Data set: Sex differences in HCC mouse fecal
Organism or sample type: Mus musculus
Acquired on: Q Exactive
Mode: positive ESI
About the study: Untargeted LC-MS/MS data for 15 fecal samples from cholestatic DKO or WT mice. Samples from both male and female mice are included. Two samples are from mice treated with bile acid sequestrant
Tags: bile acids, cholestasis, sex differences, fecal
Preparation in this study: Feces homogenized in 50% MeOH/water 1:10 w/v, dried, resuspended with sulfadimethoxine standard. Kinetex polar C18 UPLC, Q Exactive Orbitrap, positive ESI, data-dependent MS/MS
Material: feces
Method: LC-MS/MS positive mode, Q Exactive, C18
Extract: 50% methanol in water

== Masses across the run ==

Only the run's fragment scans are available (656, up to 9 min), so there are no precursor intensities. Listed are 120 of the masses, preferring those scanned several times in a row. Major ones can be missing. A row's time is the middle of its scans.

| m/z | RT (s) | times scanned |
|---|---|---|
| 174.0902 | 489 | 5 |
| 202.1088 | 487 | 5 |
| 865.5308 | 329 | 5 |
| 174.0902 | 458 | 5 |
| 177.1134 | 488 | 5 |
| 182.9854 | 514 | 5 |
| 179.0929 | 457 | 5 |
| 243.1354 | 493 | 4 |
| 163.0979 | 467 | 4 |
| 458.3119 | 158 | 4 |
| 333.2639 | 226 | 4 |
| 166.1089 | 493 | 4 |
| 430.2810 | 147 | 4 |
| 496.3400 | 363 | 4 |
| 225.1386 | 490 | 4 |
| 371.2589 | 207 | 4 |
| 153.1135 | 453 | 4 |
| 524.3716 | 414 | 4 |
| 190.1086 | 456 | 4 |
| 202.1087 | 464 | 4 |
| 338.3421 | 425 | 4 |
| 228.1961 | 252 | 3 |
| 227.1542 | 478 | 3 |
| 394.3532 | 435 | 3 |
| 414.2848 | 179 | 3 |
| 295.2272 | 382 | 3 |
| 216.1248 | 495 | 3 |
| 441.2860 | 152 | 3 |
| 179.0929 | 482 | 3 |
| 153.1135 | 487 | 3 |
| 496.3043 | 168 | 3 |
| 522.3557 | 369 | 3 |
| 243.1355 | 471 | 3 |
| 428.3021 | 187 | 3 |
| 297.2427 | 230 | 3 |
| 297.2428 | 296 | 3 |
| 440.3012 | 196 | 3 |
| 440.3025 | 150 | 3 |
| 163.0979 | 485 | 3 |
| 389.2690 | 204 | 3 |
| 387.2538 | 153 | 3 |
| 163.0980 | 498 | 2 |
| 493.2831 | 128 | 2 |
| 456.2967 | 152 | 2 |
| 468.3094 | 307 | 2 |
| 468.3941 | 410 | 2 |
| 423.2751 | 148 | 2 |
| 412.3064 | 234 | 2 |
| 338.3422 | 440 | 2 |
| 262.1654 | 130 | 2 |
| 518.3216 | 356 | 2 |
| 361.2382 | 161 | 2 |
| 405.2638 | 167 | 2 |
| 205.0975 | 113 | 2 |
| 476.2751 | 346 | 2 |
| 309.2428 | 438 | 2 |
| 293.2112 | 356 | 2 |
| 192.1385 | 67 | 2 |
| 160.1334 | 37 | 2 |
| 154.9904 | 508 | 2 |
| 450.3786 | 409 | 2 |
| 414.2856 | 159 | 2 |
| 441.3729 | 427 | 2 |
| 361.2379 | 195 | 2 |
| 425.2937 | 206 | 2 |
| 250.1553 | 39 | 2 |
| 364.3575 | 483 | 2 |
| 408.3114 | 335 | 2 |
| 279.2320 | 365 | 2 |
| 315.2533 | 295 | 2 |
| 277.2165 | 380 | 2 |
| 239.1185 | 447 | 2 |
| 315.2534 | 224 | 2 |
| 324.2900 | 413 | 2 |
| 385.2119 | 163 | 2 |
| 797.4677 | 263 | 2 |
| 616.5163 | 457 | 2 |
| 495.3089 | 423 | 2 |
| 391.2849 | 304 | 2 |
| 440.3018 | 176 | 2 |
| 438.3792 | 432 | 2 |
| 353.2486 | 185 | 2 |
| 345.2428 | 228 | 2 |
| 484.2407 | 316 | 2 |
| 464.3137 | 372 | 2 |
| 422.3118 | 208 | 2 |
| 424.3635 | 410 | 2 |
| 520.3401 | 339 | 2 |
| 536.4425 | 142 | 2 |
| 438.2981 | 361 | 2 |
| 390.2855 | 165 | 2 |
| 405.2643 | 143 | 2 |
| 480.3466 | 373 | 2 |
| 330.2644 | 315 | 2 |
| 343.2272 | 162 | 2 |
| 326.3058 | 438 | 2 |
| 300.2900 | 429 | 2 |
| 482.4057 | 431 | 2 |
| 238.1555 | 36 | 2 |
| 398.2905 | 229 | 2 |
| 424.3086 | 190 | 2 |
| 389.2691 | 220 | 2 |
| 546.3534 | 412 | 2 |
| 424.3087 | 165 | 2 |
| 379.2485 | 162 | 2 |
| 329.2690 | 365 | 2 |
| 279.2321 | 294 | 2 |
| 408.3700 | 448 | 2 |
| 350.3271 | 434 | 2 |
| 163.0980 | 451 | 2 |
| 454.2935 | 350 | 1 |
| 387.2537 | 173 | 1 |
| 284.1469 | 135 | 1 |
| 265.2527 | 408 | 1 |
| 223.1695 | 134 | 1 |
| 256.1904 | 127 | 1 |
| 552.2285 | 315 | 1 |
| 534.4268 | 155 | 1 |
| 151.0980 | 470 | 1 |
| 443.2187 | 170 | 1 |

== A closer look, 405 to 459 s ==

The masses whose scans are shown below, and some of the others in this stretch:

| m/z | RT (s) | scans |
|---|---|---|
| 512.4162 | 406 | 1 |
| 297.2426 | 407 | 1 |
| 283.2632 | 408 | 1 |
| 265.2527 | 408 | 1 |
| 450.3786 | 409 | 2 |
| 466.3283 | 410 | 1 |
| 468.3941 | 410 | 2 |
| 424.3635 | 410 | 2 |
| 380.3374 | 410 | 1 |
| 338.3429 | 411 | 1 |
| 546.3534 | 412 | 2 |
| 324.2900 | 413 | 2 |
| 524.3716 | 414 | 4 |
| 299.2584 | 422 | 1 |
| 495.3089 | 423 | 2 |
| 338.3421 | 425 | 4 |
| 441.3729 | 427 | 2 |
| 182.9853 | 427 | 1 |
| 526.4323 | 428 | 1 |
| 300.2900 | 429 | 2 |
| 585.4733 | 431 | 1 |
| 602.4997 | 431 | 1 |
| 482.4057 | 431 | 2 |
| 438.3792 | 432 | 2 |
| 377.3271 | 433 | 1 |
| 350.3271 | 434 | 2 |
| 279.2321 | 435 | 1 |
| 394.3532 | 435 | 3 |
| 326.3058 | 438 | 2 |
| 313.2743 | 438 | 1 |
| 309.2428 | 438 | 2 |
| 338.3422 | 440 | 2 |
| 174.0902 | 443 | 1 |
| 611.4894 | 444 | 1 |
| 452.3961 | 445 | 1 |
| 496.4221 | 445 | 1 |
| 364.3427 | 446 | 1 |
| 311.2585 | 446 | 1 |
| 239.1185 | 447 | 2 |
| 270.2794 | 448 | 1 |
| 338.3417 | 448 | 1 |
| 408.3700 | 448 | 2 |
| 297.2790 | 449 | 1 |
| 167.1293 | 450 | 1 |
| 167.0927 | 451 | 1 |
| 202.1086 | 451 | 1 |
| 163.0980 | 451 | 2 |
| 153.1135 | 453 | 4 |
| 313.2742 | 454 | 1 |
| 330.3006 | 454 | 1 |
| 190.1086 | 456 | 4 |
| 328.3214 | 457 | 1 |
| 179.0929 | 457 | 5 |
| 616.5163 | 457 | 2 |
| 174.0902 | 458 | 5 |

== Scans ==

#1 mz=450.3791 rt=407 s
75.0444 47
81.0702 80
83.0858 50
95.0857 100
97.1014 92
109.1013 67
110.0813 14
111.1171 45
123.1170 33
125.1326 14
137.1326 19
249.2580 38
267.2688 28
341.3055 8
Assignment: C24H52NO6+; most likely C24H48O6 as [M+NH4]+. No structure assigned.

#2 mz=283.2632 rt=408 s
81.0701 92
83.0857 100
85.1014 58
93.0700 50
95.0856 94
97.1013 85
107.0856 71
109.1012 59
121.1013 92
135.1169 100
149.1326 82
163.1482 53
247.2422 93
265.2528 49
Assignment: Composition C18H35O2+; not identified further.

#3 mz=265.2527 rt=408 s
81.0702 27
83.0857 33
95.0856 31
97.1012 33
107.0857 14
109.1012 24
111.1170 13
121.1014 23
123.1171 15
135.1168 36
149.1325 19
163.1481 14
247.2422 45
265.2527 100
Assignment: Composition C18H33O+; not identified further.

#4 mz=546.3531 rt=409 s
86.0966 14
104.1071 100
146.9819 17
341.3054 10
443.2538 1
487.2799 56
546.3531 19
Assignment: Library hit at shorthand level: LPC 18:0 | C26H54NO7P | [M+Na]+.

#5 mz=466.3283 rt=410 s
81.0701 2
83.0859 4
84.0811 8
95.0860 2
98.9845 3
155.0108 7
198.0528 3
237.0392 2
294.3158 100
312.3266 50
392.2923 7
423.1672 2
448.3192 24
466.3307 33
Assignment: C23H49NO6P+; most likely C23H48NO6P as [M+H]+. No structure assigned. Likely class: Glycerophospholipids.

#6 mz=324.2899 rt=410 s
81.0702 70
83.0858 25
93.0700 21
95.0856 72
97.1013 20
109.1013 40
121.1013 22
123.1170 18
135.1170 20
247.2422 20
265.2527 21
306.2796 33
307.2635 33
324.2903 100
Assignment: Composition C20H38NO2+; not identified further.

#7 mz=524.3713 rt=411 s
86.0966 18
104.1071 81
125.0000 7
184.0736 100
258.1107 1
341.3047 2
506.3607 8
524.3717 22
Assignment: Comes out with scan 4, and the two masses fit one molecule, C26H54NO7P, as [M+Na]+ there and [M+H]+ here. lysophosphatidylcholine; LPC 18:0; C26H54NO7P; [M+H]+.

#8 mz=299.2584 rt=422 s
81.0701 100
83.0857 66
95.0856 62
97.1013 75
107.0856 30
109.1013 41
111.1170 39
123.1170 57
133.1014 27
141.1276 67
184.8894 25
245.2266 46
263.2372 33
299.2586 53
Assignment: Level 3: related to FA 18:2, with +H2O (+18.0106 Da). Ion formula C18H35O3+. Likely change: water added: a hydrated form, or a less dehydrated ion of the same compound. The link is tentative.

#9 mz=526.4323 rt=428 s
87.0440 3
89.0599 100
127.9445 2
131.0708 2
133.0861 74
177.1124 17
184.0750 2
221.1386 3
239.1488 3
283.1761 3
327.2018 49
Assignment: C27H60NO8+; most likely C27H56O8 as [M+NH4]+. No structure assigned. Likely class: Organooxygen compounds.
Possible structures for C27H56O8 [M+NH4]+ (probability): CCCCCCCCCCCCCOCCOCCOCCOCCOCCOCCOCCO 19%; CCCCCCCCCCCC(C)OCCOCCOCCOCCOCCOCCOCCO (in silico) 10%; not listed 71%

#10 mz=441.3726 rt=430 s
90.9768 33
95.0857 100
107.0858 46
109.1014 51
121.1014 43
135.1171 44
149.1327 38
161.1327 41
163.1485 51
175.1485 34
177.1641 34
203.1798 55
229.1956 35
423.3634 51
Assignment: Composition C30H49O2+; not identified further. Likely class: Prenol lipids.

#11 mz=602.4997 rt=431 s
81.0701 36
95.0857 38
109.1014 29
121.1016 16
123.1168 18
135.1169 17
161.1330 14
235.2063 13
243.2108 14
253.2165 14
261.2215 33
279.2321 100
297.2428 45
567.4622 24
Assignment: Composition C34H68NO7+; not identified further.

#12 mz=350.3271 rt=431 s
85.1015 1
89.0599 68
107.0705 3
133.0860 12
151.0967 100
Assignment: [M+NH4]+ of C19H40O4; a weak lead is 2-[2-(2-tridecoxyethoxy)ethoxy]ethanol, CCCCCCCCCCCCCOCCOCCOCCO or something close to it. Likely class: Organooxygen compounds.

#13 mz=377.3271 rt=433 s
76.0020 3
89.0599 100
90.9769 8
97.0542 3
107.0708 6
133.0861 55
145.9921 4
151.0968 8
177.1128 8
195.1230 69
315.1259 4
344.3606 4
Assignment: C21H45O5+; most likely C21H44O5 as [M+H]+. No structure assigned.
Possible structures for C21H44O5 [M+H]+ (probability): 2-[2-[2-(2-tridecoxyethoxy)ethoxy]ethoxy]ethanol, CCCCCCCCCCCCCOCCOCCOCCOCCO 46%; 2-[2-[2-[2-(11-methyldodecoxy)ethoxy]ethoxy]ethoxy]ethanol, CC(C)CCCCCCCCCCOCCOCCOCCOCCO 3%; not listed 51%

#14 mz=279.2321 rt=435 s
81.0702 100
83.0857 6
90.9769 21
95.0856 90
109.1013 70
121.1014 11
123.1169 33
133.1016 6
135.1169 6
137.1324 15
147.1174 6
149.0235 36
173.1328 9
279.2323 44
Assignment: Tentative: FA 18:3 (C18H30O2, [M+H]+). (fatty acid)

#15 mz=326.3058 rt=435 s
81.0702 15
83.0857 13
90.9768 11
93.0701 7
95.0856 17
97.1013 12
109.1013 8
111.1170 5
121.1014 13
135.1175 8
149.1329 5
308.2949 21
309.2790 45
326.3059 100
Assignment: A weak lead: NAE 18:1, C20H39NO2, [M+H]+.

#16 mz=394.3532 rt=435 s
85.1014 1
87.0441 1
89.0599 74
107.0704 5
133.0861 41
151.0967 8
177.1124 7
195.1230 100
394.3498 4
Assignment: Comes out with scan 13, and the two masses fit one molecule, C21H44O5, as [M+H]+ there and [M+NH4]+ here. That would make the ion C21H48NO5+.
Possible structures for C21H44O5 [M+NH4]+ (probability): 2-[2-[2-(2-tridecoxyethoxy)ethoxy]ethoxy]ethanol, CCCCCCCCCCCCCOCCOCCOCCOCCO 13%; 2-[2-[2-(2-tridecan-7-yloxyethoxy)ethoxy]ethoxy]ethanol, CCCCCCC(CCCCCC)OCCOCCOCCOCCO 6%; CCCCCCCCCCCC(C)OCCOCCOCCOCCO (in silico) 4%; not listed 77%

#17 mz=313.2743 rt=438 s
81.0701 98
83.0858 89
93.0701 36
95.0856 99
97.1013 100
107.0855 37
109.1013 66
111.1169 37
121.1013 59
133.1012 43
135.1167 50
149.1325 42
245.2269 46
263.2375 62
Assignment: Composition C19H37O3+; not identified further.

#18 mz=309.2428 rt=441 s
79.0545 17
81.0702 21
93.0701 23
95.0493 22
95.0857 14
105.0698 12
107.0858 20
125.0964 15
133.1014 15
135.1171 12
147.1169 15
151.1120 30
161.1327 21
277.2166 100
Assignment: Likely the lipid FA 18:3;O methyl ester (C19H32O3, [M+H]+).

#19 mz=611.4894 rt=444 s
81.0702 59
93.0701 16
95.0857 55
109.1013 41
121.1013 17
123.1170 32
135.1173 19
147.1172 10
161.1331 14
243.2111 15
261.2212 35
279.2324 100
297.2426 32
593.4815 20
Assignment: Ion formula probably C36H67O7+.
Possible structures for C36H68O8 [M+H-H2O]+ (probability): CCCCCC=CCC(O)C(O)CCCCCCCC(=O)OC(CCCCCCCC(=O)O)C(O)CCCCCCCCO (in silico) 7%; CCCCCC=CCC(O)C(O)CCCCCCCC(=O)OC(CCCCCCCC(=O)O)C(O)CC(O)CCCCCC (in silico) 6%; not listed 87%

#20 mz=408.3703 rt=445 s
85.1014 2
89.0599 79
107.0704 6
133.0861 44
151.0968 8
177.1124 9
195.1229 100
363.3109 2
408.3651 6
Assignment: [M+NH4]+ of C22H46O5; a weak lead is 2-[2-[2-(2-tetradecoxyethoxy)ethoxy]ethoxy]ethanol, CCCCCCCCCCCCCCOCCOCCOCCOCCO or something close to it. Likely class: Organooxygen compounds.

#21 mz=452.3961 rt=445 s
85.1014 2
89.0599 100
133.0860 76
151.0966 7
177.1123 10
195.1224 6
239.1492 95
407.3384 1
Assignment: Likely CCCCCCCCCCCCCCOCCOCCOCCOCCOCCO or a close isomer (C24H50O6, [M+NH4]+). Likely class: Organooxygen compounds.

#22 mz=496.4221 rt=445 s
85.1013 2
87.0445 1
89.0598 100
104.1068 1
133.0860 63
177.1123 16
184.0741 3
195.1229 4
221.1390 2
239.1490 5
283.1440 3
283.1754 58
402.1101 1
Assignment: C26H58NO7+; most likely C26H54O7 as [M+NH4]+. No structure assigned. Likely class: Organooxygen compounds.

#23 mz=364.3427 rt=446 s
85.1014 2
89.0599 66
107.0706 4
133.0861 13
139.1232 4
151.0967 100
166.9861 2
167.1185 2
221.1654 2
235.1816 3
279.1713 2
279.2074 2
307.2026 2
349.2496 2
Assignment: C20H46NO4+; most likely C20H42O4 as [M+NH4]+. No structure assigned.
Possible structures for C20H42O4 [M+NH4]+ (probability): 2-[2-(2-tetradecoxyethoxy)ethoxy]ethanol, CCCCCCCCCCCCCCOCCOCCOCCO 49%; 2-[2-(2-tetradecan-2-yloxyethoxy)ethoxy]ethanol, CCCCCCCCCCCCC(C)OCCOCCOCCO 6%; not listed 45%

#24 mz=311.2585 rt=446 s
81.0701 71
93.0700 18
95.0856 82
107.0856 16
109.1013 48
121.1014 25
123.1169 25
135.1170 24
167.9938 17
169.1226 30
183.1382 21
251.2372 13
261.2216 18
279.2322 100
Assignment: Level 3: related to FA 18:2;O, with +CH2 (+14.0157 Da). That gives C19H34O3 ([M+H]+). The link is tentative.

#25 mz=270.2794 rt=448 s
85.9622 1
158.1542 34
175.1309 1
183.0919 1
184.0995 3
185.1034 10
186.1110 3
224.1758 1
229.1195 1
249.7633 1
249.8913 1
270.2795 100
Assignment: Composition C17H36NO+; not identified further.

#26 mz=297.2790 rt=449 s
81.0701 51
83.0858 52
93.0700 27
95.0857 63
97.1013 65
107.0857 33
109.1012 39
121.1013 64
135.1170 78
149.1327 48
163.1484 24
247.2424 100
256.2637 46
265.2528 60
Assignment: C19H37O2+; most likely C19H36O2 as [M+H]+. No structure assigned. Likely class: Fatty Acyls.

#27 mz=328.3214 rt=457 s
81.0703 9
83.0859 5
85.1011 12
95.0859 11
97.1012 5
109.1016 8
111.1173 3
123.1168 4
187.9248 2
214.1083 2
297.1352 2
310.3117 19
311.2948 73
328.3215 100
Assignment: Likely NAE 18:0, CCCCCCCCCCCCCCCCCC(=O)NCCO or a close isomer (C20H41NO2, [M+H]+). Likely class: Organonitrogen compounds.

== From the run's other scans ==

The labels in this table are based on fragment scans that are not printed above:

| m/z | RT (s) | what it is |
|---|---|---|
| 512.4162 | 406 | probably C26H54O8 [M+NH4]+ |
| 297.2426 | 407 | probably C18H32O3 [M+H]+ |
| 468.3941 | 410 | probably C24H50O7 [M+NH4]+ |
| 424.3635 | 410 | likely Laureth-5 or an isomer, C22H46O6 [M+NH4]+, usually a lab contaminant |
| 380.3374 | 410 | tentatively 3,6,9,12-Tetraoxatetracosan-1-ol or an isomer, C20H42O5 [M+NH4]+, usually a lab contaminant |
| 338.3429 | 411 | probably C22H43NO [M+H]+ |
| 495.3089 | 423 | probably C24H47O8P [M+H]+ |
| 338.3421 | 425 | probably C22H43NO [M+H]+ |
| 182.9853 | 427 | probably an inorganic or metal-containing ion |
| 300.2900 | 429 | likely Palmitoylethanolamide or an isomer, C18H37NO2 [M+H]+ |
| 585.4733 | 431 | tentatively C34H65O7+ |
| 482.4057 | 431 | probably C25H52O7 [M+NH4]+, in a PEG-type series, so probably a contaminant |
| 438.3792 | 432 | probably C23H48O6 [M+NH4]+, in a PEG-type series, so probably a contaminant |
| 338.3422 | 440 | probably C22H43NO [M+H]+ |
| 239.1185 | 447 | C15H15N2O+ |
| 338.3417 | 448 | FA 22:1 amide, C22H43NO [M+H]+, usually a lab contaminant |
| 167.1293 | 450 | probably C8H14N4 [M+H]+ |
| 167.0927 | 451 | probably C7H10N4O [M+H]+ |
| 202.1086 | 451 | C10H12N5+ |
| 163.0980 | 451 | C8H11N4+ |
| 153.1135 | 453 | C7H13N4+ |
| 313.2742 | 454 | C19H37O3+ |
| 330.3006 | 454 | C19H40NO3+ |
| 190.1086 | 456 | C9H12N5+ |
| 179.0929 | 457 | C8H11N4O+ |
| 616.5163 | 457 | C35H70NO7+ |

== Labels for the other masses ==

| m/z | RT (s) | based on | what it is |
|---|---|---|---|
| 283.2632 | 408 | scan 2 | C18H35O2+ |
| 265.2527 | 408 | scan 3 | C18H33O+ |
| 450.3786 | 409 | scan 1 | probably C24H48O6 [M+NH4]+ |
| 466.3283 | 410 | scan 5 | probably C23H48NO6P [M+H]+ |
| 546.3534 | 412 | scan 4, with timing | probably [M+Na]+ of the molecule that gives 524.3716 (LPC 18:0) |
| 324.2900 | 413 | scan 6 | C20H38NO2+ |
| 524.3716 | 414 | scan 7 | LPC 18:0, C26H54NO7P [M+H]+ |
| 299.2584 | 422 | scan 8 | C18H35O3+ |
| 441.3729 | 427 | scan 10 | C30H49O2+ |
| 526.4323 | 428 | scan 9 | probably C27H56O8 [M+NH4]+, in a PEG-type series, so probably a contaminant |
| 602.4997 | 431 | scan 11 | C34H68NO7+ |
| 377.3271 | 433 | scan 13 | probably C21H44O5 [M+H]+ |
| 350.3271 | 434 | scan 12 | tentatively 2-[2-(2-tridecoxyethoxy)ethoxy]ethanol or an isomer, C19H40O4 [M+NH4]+, usually a lab contaminant |
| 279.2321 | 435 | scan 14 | tentatively FA 18:3 or an isomer, C18H30O2 [M+H]+ |
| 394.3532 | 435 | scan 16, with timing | probably [M+NH4]+ of the molecule that gives 377.3271 (C21H44O5) |
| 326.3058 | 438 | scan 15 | tentatively NAE 18:1, C20H39NO2 [M+H]+ |
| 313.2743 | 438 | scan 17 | C19H37O3+ |
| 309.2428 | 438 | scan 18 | likely FA 18:3;O methyl ester, C19H32O3 [M+H]+ |
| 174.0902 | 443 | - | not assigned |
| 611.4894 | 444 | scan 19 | tentatively C36H67O7+ |
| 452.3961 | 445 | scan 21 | likely CCCCCCCCCCCCCCOCCOCCOCCOCCOCCO or an isomer, C24H50O6 [M+NH4]+, usually a lab contaminant |
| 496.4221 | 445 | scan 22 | probably C26H54O7 [M+NH4]+ |
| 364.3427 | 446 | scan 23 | probably C20H42O4 [M+NH4]+ |
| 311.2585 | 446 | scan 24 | probably C19H34O3 [M+H]+ |
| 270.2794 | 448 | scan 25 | C17H36NO+ |
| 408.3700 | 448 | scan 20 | tentatively 2-[2-[2-(2-tetradecoxyethoxy)ethoxy]ethoxy]ethanol or an isomer, C22H46O5 [M+NH4]+, usually a lab contaminant |
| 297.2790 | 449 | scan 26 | probably C19H36O2 [M+H]+ |
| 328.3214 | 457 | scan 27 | likely NAE 18:0 or an isomer, C20H41NO2 [M+H]+ |
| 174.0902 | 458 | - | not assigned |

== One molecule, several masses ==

- At 414 s, 2 masses probably come from one molecule, LPC 18:0 (C26H54NO7P): 524.3716 [M+H]+ and 546.3534 [M+Na]+.
- At 433 s, 2 masses probably come from one molecule, C21H44O5: 377.3271 [M+H]+ and 394.3532 [M+NH4]+.